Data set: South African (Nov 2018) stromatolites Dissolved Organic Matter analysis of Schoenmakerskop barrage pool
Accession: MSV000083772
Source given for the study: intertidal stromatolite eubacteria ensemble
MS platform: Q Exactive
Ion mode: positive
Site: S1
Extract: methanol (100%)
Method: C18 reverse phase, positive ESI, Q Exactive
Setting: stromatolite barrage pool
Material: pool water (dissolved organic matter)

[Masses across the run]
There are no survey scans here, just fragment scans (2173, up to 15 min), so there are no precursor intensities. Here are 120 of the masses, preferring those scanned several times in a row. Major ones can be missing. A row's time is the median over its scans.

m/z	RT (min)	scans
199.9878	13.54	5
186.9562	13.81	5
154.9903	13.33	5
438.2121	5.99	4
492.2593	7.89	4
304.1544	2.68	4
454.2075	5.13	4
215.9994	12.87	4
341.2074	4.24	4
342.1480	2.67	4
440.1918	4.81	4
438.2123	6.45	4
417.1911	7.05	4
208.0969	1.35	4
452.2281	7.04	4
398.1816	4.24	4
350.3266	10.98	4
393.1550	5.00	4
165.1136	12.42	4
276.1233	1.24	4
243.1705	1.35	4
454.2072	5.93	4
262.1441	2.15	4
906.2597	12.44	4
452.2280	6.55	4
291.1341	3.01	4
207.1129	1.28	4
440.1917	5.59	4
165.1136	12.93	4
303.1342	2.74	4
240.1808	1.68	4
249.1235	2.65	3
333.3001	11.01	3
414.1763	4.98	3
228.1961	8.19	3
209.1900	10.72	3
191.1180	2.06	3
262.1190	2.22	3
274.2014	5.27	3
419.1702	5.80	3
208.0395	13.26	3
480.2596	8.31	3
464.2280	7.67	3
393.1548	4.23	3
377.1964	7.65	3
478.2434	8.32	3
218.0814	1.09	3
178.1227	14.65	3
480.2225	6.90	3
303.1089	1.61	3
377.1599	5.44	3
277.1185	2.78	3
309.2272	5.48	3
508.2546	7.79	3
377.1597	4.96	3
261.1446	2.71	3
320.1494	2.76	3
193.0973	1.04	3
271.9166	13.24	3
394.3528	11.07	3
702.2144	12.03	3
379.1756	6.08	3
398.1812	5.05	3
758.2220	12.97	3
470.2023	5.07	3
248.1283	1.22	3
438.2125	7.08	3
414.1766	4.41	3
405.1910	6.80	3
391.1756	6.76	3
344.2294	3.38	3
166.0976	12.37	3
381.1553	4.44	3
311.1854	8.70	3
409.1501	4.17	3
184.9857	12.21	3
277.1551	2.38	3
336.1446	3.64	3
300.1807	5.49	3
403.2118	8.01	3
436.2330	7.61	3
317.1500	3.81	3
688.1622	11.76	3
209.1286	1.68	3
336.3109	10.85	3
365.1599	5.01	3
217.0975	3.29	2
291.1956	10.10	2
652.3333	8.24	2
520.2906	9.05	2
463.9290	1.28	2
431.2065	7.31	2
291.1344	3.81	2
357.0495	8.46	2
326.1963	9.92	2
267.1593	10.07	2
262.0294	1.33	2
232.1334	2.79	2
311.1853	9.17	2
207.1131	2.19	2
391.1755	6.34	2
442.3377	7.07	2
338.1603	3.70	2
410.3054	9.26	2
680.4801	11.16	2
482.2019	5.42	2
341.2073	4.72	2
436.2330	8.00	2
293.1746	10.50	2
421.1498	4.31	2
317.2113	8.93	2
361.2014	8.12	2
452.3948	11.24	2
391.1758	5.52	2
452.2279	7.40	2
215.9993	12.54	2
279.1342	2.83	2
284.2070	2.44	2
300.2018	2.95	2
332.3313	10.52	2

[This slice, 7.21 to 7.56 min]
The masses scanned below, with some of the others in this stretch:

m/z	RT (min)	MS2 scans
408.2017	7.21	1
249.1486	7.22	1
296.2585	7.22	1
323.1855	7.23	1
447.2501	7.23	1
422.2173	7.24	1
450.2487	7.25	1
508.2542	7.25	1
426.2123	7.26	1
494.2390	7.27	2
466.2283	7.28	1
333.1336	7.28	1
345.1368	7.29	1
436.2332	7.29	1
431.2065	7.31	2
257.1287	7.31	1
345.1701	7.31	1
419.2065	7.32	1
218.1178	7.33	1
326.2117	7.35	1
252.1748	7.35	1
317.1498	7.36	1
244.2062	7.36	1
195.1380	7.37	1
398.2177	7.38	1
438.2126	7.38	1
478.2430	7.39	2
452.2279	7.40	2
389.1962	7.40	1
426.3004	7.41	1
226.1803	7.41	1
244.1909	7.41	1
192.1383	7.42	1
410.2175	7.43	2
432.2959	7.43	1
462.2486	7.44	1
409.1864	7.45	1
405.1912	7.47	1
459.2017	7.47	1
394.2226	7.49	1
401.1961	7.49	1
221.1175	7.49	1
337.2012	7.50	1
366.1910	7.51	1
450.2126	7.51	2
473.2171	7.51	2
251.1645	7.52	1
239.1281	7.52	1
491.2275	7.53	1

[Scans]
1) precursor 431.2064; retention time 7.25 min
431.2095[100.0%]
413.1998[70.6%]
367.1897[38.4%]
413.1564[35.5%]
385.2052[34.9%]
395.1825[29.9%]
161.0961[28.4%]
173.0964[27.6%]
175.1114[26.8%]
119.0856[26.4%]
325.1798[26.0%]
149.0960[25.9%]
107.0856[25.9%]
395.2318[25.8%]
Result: Neutral losses: CH2O2 + H2O to 367.1897. By mass alone: 149.0960 C10H13O+, 119.0856 C9H11+, 107.0856 C8H11+.

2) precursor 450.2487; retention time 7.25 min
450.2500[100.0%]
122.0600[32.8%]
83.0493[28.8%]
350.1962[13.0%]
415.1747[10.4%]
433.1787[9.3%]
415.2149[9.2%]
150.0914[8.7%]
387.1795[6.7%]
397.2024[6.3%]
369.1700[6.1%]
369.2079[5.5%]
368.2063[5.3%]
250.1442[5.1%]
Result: The ion is C24H36NO7+. This scan alone may not settle the call. (p = 0.97).
Assigned peaks:
  m/z 83.0493 C5H7O+
  m/z 150.0914 C9H12NO+
  m/z 250.1442 C14H20NO3+
  m/z 350.1962 C19H28NO5+
  m/z 368.2063 C19H30NO6+
  m/z 369.1700 C22H25O5+
  m/z 387.1795 C22H27O6+
  m/z 450.2500 C24H36NO7+ (precursor)

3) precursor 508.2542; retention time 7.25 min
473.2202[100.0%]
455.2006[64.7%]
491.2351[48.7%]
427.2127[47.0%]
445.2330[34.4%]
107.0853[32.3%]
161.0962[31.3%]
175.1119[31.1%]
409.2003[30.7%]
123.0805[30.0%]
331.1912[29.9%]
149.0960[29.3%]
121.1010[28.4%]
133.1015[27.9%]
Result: Likely formula C26H34O9 ([M+NH4]+, ion C26H38NO9+). (p = 0.96).
Assigned peaks:
  m/z 107.0853 C8H11+
  m/z 121.1010 C9H13+
  m/z 123.0805 C8H11O+
  m/z 133.1015 C10H13+
  m/z 149.0960 C10H13O+
  m/z 161.0962 C11H13O+
  m/z 175.1119 C12H15O+
  m/z 331.1912 C20H27O4+
  m/z 409.2003 C25H29O5+
  m/z 427.2127 C25H31O6+

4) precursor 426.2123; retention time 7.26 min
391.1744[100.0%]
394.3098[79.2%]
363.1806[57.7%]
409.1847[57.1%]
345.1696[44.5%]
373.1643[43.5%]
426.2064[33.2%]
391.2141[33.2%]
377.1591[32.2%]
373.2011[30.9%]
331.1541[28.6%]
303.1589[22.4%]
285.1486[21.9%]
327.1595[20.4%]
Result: Likely formula C21H28O8 ([M+NH4]+, ion C21H32NO8+). (p = 0.94).
Assigned peaks:
  m/z 285.1486 C18H21O3+
  m/z 303.1589 C18H23O4+
  m/z 327.1595 C20H23O4+
  m/z 331.1541 C19H23O5+
  m/z 345.1696 C20H25O5+
  m/z 363.1806 C20H27O6+
  m/z 373.1643 C21H25O6+
  m/z 377.1591 C20H25O7+
  m/z 391.1744 C21H27O7+
  m/z 409.1847 C21H29O8+

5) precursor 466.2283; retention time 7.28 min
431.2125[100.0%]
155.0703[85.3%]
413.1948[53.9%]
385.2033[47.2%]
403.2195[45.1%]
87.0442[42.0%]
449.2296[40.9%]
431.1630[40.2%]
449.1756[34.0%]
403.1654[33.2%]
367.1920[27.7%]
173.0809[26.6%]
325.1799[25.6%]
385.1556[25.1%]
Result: The ion is C20H36NO11+. This scan alone may not settle the call.

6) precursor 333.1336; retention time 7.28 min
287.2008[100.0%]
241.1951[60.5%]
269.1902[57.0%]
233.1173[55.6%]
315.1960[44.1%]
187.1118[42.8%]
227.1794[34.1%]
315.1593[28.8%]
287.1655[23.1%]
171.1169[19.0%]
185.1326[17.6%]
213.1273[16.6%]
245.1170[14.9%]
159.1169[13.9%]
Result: Ion formula probably C18H21O6+.

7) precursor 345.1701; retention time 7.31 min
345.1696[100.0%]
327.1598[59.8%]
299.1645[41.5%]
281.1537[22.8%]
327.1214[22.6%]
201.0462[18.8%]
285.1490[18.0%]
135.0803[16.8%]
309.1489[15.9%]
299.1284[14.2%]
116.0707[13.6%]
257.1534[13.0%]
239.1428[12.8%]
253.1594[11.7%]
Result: The ion is C20H25O5+. (p = 1.00).
Assigned peaks:
  m/z 135.0803 C9H11O+
  m/z 239.1428 C17H19O+
  m/z 253.1594 C18H21O+
  m/z 257.1534 C17H21O2+
  m/z 281.1537 C19H21O2+
  m/z 285.1490 C18H21O3+
  m/z 299.1284 C18H19O4+
  m/z 299.1645 C19H23O3+
  m/z 309.1489 C20H21O3+
  m/z 327.1598 C20H23O4+
  m/z 345.1696 C20H25O5+ (precursor)

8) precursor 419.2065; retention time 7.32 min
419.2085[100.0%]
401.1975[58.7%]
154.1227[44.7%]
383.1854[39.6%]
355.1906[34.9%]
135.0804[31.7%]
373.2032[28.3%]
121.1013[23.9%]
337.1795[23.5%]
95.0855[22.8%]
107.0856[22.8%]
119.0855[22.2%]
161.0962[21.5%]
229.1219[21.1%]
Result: The ion is C23H31O7+. (p = 1.00).
Assigned peaks:
  m/z 95.0855 C7H11+
  m/z 107.0856 C8H11+
  m/z 119.0855 C9H11+
  m/z 121.1013 C9H13+
  m/z 135.0804 C9H11O+
  m/z 161.0962 C11H13O+
  m/z 229.1219 C15H17O2+
  m/z 337.1795 C22H25O3+
  m/z 355.1906 C22H27O4+
  m/z 383.1854 C23H27O5+
  m/z 419.2085 C23H31O7+ (precursor)

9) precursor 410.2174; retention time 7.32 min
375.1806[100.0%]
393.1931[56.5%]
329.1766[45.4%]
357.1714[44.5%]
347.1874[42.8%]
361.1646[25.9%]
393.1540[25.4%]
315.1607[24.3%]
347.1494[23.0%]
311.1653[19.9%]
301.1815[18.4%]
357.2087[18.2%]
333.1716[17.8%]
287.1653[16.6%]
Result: The ion is C21H32NO7+. This scan alone may not settle the call.

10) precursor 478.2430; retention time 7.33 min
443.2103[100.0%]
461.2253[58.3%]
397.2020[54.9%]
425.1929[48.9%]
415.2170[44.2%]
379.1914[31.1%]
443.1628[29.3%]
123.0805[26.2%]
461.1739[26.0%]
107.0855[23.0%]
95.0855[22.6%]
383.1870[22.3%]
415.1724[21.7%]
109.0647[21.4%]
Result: Likely formula C25H32O8 ([M+NH4]+, ion C25H36NO8+). (p = 0.97).
Assigned peaks:
  m/z 95.0855 C7H11+
  m/z 107.0855 C8H11+
  m/z 109.0647 C7H9O+
  m/z 123.0805 C8H11O+
  m/z 379.1914 C24H27O4+
  m/z 397.2020 C24H29O5+

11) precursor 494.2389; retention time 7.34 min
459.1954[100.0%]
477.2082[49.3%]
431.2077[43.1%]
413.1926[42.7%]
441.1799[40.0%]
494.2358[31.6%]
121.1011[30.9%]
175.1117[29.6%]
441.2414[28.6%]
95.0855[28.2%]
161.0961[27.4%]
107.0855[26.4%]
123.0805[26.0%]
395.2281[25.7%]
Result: Likely formula C25H32O9 ([M+NH4]+, ion C25H36NO9+). (p = 0.96).
Assigned peaks:
  m/z 95.0855 C7H11+
  m/z 107.0855 C8H11+
  m/z 121.1011 C9H13+
  m/z 123.0805 C8H11O+
  m/z 161.0961 C11H13O+
  m/z 175.1117 C12H15O+
  m/z 494.2358 C25H36NO9+ (precursor)

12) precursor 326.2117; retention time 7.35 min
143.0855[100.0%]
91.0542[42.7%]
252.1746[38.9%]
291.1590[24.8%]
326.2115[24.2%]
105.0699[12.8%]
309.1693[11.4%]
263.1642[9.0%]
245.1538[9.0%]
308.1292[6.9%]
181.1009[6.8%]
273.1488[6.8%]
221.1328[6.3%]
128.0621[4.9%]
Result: [M+H]+ of C21H27NO2, probably Norpropoxyphene, CCC(=O)OC(Cc1ccccc1)(c1ccccc1)C(C)CNC. (p = 0.80).
Ranked candidates for C21H27NO2 [M+H]+:
  Norpropoxyphene, CCC(=O)OC(Cc1ccccc1)(c1ccccc1)C(C)CNC, p=0.80
  [3-(dimethylamino)-2-methyl-1,1-diphenylpropyl] propanoate, CCC(=O)OC(c1ccccc1)(c1ccccc1)C(C)CN(C)C, p=0.05
  none of these, p=0.15
Assigned peaks:
  m/z 91.0542 C7H7+ benzyl/tropylium
  m/z 105.0699 C8H9+
  m/z 143.0855 C11H11+
  m/z 181.1009 C14H13+
  m/z 221.1328 C17H17+
  m/z 245.1538 C16H21O2+
  m/z 252.1746 C18H22N+ (piece *C(Cc1ccccc1)(c1ccccc1)C(C)CNC)
  m/z 326.2115 C21H28NO2+ (precursor)

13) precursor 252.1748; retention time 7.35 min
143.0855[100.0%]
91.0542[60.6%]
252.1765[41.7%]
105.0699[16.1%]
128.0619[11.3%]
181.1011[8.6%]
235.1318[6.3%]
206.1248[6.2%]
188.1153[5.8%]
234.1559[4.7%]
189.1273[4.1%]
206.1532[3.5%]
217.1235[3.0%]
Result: The ion is C18H22N+. (p = 0.99).
Assigned peaks:
  m/z 91.0542 C7H7+
  m/z 105.0699 C8H9+
  m/z 128.0619 C10H8+•
  m/z 143.0855 C11H11+
  m/z 181.1011 C14H13+
  m/z 252.1765 C18H22N+ (precursor)

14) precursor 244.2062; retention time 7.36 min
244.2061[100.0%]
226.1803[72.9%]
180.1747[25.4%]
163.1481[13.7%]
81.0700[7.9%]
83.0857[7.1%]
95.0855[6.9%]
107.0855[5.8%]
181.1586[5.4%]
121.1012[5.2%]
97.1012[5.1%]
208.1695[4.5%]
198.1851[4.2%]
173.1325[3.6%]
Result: By mass alone: 163.1481 C12H19+, 121.1012 C9H13+, 107.0855 C8H11+, 97.1012 C7H13+, 95.0855 C7H11+, 83.0857 C6H11+, 81.0700 C6H9+.

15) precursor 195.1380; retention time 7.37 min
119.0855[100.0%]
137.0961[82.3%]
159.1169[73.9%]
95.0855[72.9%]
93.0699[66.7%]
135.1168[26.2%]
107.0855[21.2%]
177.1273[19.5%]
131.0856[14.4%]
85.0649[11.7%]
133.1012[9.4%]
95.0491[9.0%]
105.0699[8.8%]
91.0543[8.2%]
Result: The ion is C12H19O2+. (p = 1.00).
Assigned peaks:
  m/z 85.0649 C5H9O+
  m/z 91.0543 C7H7+
  m/z 93.0699 C7H9+
  m/z 95.0491 C6H7O+
  m/z 95.0855 C7H11+
  m/z 105.0699 C8H9+
  m/z 107.0855 C8H11+
  m/z 119.0855 C9H11+
  m/z 131.0856 C10H11+
  m/z 133.1012 C10H13+
  m/z 135.1168 C10H15+
  m/z 137.0961 C9H13O+
  m/z 159.1169 C12H15+
  m/z 177.1273 C12H17O+

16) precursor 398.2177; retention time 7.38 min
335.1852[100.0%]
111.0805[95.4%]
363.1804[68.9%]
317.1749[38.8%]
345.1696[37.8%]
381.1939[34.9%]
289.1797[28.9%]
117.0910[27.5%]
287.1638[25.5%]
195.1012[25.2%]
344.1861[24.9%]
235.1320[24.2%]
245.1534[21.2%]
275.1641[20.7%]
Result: The ion is C20H32NO7+. (p = 0.99).
Assigned peaks:
  m/z 111.0805 C7H11O+
  m/z 117.0910 C6H13O2+
  m/z 195.1012 C11H15O3+
  m/z 235.1320 C14H19O3+
  m/z 245.1534 C16H21O2+
  m/z 275.1641 C17H23O3+
  m/z 287.1638 C18H23O3+
  m/z 289.1797 C18H25O3+
  m/z 317.1749 C19H25O4+
  m/z 335.1852 C19H27O5+
  m/z 344.1861 C20H26NO4+
  m/z 345.1696 C20H25O5+
  m/z 363.1804 C20H27O6+

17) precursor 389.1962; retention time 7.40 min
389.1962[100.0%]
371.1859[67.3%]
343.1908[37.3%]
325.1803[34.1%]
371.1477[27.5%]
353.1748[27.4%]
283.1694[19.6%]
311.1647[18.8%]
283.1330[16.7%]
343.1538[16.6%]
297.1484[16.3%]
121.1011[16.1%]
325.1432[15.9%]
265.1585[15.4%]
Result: The ion is C22H29O6+. (p = 1.00).
Assigned peaks:
  m/z 121.1011 C9H13+
  m/z 265.1585 C19H21O+
  m/z 283.1330 C18H19O3+
  m/z 283.1694 C19H23O2+
  m/z 297.1484 C19H21O3+
  m/z 311.1647 C20H23O3+
  m/z 325.1432 C20H21O4+
  m/z 325.1803 C21H25O3+
  m/z 343.1538 C20H23O5+
  m/z 343.1908 C21H27O4+
  m/z 353.1748 C22H25O4+
  m/z 371.1859 C22H27O5+
  m/z 389.1962 C22H29O6+ (precursor)

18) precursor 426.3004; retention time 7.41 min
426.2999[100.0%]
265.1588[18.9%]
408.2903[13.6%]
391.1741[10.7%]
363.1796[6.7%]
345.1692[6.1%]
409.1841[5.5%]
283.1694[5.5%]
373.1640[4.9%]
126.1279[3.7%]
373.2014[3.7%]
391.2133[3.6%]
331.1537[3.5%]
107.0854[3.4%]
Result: Likely formula C27H39NO3 ([M+H]+, ion C27H40NO3+). (p = 0.93). Likely class: Steroids and steroid derivatives.
Assigned peaks:
  m/z 107.0854 C8H11+
  m/z 126.1279 C8H16N+
  m/z 265.1588 C19H21O+
  m/z 283.1694 C19H23O2+
  m/z 408.2903 C27H38NO2+
  m/z 426.2999 C27H40NO3+ (precursor)

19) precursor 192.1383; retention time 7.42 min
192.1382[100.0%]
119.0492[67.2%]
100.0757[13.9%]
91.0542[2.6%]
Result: Tentatively DEET, CCN(CC)C(=O)c1cccc(C)c1 (C12H17NO, [M+H]+). (p = 0.61). Likely class: Benzene and substituted derivatives.
Ranked candidates for C12H17NO [M+H]+:
  DEET, CCN(CC)C(=O)c1cccc(C)c1, p=0.61
  none of these, p=0.39
Assigned peaks:
  m/z 100.0757 C5H10NO+
  m/z 119.0492 C8H7O+
  m/z 192.1382 C12H18NO+ (precursor)

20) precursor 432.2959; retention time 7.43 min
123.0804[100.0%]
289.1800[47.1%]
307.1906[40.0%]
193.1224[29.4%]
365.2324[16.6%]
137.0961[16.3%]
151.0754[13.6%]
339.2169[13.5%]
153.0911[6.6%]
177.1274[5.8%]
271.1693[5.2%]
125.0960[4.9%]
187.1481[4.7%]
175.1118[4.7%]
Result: Likely formula C22H38O7 ([M+NH4]+, ion C22H42NO7+). (p = 0.83).
Ranked candidates for C22H38O7 [M+NH4]+:
  CCC1OC(=O)C(C)C(=O)C(C)CC(C)(OC)CC(C)C(=O)C(C)C(O)C1(C)O, p=0.11
  COC1C(C)CC2(CO2)C(=O)C(C)C(O)C(C)C(C)OC(=O)C(C)C(OC)C1C, p=0.05
  CCC1OC(=O)C(C)C(O)C(C)C2OC3(OC1(C)C(O)C3C)C(C)CC2(C)OC, p=0.04
  none of these, p=0.80
Assigned peaks:
  m/z 123.0804 C8H11O+
  m/z 125.0960 C8H13O+
  m/z 137.0961 C9H13O+
  m/z 151.0754 C9H11O2+
  m/z 153.0911 C9H13O2+
  m/z 175.1118 C12H15O+
  m/z 177.1274 C12H17O+
  m/z 187.1481 C14H19+
  m/z 193.1224 C12H17O2+
  m/z 339.2169 C19H31O5+
  m/z 365.2324 C21H33O5+

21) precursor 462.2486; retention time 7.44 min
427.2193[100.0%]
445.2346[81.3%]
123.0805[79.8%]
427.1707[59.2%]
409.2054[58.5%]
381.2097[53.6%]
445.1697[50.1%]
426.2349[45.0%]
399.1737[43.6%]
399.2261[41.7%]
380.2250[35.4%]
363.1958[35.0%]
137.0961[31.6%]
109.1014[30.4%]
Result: By mass alone: 137.0961 C9H13O+, 123.0805 C8H11O+, 109.1014 C8H13+.

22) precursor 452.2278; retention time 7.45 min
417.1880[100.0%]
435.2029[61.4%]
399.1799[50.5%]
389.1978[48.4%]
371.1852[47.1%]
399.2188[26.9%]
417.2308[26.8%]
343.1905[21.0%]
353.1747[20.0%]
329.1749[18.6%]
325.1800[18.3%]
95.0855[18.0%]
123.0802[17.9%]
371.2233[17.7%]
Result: Likely formula C23H30O8 ([M+NH4]+, ion C23H34NO8+). (p = 0.97).
Assigned peaks:
  m/z 95.0855 C7H11+
  m/z 123.0802 C8H11O+
  m/z 325.1800 C21H25O3+
  m/z 329.1749 C20H25O4+
  m/z 343.1905 C21H27O4+
  m/z 353.1747 C22H25O4+
  m/z 371.1852 C22H27O5+
  m/z 399.1799 C23H27O6+

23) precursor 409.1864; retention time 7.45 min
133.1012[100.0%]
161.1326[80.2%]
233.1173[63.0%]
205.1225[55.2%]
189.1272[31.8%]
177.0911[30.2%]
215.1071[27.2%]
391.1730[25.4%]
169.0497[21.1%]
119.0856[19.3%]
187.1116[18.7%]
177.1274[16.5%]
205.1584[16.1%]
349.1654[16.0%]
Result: Likely formula C21H28O8 ([M+H]+, ion C21H29O8+). (p = 0.80).
Assigned peaks:
  m/z 119.0856 C9H11+
  m/z 133.1012 C10H13+
  m/z 161.1326 C12H17+
  m/z 169.0497 C8H9O4+
  m/z 177.0911 C11H13O2+
  m/z 177.1274 C12H17O+
  m/z 187.1116 C13H15O+
  m/z 189.1272 C13H17O+
  m/z 205.1225 C13H17O2+
  m/z 205.1584 C14H21O+
  m/z 215.1071 C14H15O2+
  m/z 233.1173 C14H17O3+
  m/z 349.1654 C19H25O6+

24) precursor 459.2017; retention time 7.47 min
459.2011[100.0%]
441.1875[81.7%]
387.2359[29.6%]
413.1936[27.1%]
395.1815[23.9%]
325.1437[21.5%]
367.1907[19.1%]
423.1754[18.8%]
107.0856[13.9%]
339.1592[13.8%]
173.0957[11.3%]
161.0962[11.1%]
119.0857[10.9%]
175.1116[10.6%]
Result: Ion formula probably C25H31O8+. (p = 0.82).
Assigned peaks:
  m/z 107.0856 C8H11+
  m/z 119.0857 C9H11+
  m/z 161.0962 C11H13O+
  m/z 173.0957 C12H13O+
  m/z 175.1116 C12H15O+
  m/z 325.1437 C20H21O4+
  m/z 339.1592 C21H23O4+
  m/z 367.1907 C23H27O4+
  m/z 459.2011 C25H31O8+ (precursor)

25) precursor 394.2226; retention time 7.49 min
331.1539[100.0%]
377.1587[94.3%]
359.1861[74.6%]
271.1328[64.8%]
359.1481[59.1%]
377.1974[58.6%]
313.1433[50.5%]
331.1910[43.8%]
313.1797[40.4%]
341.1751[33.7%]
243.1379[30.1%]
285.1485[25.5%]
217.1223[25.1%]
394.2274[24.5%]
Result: Likely formula C21H28O6 ([M+NH4]+, ion C21H32NO6+). (p = 0.96).
Assigned peaks:
  m/z 217.1223 C14H17O2+
  m/z 243.1379 C16H19O2+
  m/z 285.1485 C18H21O3+
  m/z 313.1433 C19H21O4+
  m/z 313.1797 C20H25O3+
  m/z 331.1539 C19H23O5+
  m/z 331.1910 C20H27O4+
  m/z 341.1751 C21H25O4+
  m/z 359.1861 C21H27O5+

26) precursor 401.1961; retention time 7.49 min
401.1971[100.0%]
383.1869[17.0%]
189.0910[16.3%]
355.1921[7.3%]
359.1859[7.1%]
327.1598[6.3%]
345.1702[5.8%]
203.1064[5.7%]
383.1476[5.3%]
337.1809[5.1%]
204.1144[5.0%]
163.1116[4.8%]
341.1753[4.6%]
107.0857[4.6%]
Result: The ion is C23H29O6+. (p = 1.00).
Assigned peaks:
  m/z 107.0857 C8H11+
  m/z 163.1116 C11H15O+
  m/z 189.0910 C12H13O2+
  m/z 203.1064 C13H15O2+
  m/z 204.1144 C13H16O2+•
  m/z 327.1598 C20H23O4+
  m/z 341.1753 C21H25O4+
  m/z 345.1702 C20H25O5+
  m/z 359.1859 C21H27O5+
  m/z 401.1971 C23H29O6+ (precursor)

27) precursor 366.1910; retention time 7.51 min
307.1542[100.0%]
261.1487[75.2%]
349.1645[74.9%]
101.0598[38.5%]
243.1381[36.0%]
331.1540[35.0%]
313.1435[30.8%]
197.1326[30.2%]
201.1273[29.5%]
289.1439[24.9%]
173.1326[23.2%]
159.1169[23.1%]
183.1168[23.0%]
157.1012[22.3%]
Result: Likely formula C19H24O6 ([M+NH4]+, ion C19H28NO6+). (p = 0.97).
Assigned peaks:
  m/z 101.0598 C5H9O2+
  m/z 157.1012 C12H13+
  m/z 159.1169 C12H15+
  m/z 173.1326 C13H17+
  m/z 183.1168 C14H15+
  m/z 197.1326 C15H17+
  m/z 201.1273 C14H17O+
  m/z 243.1381 C16H19O2+
  m/z 261.1487 C16H21O3+
  m/z 289.1439 C17H21O4+
  m/z 307.1542 C17H23O5+
  m/z 313.1435 C19H21O4+
  m/z 331.1540 C19H23O5+
  m/z 349.1645 C19H25O6+

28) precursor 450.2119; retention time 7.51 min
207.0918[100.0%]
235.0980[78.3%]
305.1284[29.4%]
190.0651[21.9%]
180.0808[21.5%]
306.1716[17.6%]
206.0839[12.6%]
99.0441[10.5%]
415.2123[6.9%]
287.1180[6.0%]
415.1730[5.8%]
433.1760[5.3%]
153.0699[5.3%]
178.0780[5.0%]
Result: Likely formula C24H27N5O4 ([M+H]+, ion C24H28N5O4+). (p = 0.83).
Ranked candidates for C24H27N5O4 [M+H]+:
  CC(=O)CCC(=O)N(Cc1ccc(-c2ccccc2-c2nn[nH]n2)cc1)C(C(=O)O)C(C)C, p=0.47
  none of these, p=0.53
Assigned peaks:
  m/z 99.0441 C5H7O2+
  m/z 153.0699 C12H9+
  m/z 180.0808 C13H10N+
  m/z 190.0651 C14H8N+
  m/z 206.0839 C14H10N2+•
  m/z 207.0918 C14H11N2+
  m/z 235.0980 C14H11N4+
  m/z 287.1180 C19H15N2O+
  m/z 305.1284 C19H17N2O2+
  m/z 306.1716 C18H20N5+

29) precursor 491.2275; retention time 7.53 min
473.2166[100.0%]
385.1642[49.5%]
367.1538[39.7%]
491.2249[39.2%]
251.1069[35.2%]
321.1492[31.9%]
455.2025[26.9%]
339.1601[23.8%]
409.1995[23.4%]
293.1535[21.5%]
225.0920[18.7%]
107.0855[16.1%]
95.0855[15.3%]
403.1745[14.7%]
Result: The ion is C26H35O9+. (p = 0.96).
Assigned peaks:
  m/z 95.0855 C7H11+
  m/z 107.0855 C8H11+
  m/z 251.1069 C17H15O2+
  m/z 293.1535 C20H21O2+
  m/z 339.1601 C21H23O4+
  m/z 385.1642 C22H25O6+
  m/z 403.1745 C22H27O7+
  m/z 473.2166 C26H33O8+
  m/z 491.2249 C26H35O9+ (precursor)

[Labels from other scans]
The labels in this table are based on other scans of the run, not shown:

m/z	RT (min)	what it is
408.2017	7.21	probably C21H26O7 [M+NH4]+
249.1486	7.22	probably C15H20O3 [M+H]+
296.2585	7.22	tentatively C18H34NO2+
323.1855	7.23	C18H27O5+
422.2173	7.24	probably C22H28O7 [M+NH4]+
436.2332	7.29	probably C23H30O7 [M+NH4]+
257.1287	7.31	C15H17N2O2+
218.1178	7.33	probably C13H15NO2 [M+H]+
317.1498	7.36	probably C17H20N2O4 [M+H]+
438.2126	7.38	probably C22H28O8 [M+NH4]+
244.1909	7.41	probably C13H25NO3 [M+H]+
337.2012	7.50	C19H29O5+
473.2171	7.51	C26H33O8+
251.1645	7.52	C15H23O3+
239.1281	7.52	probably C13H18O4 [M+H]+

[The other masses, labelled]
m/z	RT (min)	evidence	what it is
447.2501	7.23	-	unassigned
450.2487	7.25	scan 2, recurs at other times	probably C24H36NO7+ (perhaps background, or a peak's tail)
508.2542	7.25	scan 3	probably C26H34O9 [M+NH4]+
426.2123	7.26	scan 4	probably C21H28O8 [M+NH4]+
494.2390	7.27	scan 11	probably C25H32O9 [M+NH4]+
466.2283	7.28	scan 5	probably C20H36NO11+
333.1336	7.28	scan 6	tentatively C18H21O6+
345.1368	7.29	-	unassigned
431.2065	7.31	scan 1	unassigned
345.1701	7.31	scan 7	C20H25O5+
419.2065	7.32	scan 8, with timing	probably [M+H]+ of the molecule that gives 436.2332 (C23H30O7)
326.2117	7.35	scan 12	likely Norpropoxyphene, C21H27NO2 [M+H]+
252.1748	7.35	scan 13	C18H22N+
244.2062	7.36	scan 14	unassigned
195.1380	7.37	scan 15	C12H19O2+
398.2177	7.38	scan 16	C20H32NO7+
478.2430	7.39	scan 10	probably C25H32O8 [M+NH4]+
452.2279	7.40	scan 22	probably C23H30O8 [M+NH4]+
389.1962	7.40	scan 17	C22H29O6+
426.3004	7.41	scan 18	probably C27H39NO3 [M+H]+
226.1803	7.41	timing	probably [M+H-H2O]+ of the molecule that gives 244.1909 (C13H25NO3)
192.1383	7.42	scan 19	tentatively DEET, C12H17NO [M+H]+
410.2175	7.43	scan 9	probably C21H32NO7+
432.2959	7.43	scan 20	probably C22H38O7 [M+NH4]+
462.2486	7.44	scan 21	unassigned
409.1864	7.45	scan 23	probably C21H28O8 [M+H]+
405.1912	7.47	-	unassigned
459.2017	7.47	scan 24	tentatively C25H31O8+
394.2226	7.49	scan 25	probably C21H28O6 [M+NH4]+
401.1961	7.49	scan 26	C23H29O6+
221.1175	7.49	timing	probably [M+H-H2O]+ of the molecule that gives 239.1281 (C13H18O4)
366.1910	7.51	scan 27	probably C19H24O6 [M+NH4]+
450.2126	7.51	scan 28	probably C24H27N5O4 [M+H]+
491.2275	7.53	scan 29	C26H35O9+

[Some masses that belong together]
- At 7.29 min, 2 masses probably come from one molecule, C23H30O7: 436.2332 [M+NH4]+ and 419.2065 [M+H]+.
- At 7.41 min, 2 masses probably come from one molecule, C13H25NO3: 244.1909 [M+H]+ and 226.1803 [M+H-H2O]+.
- At 7.52 min, 2 masses probably come from one molecule, C13H18O4: 239.1281 [M+H]+ and 221.1175 [M+H-H2O]+.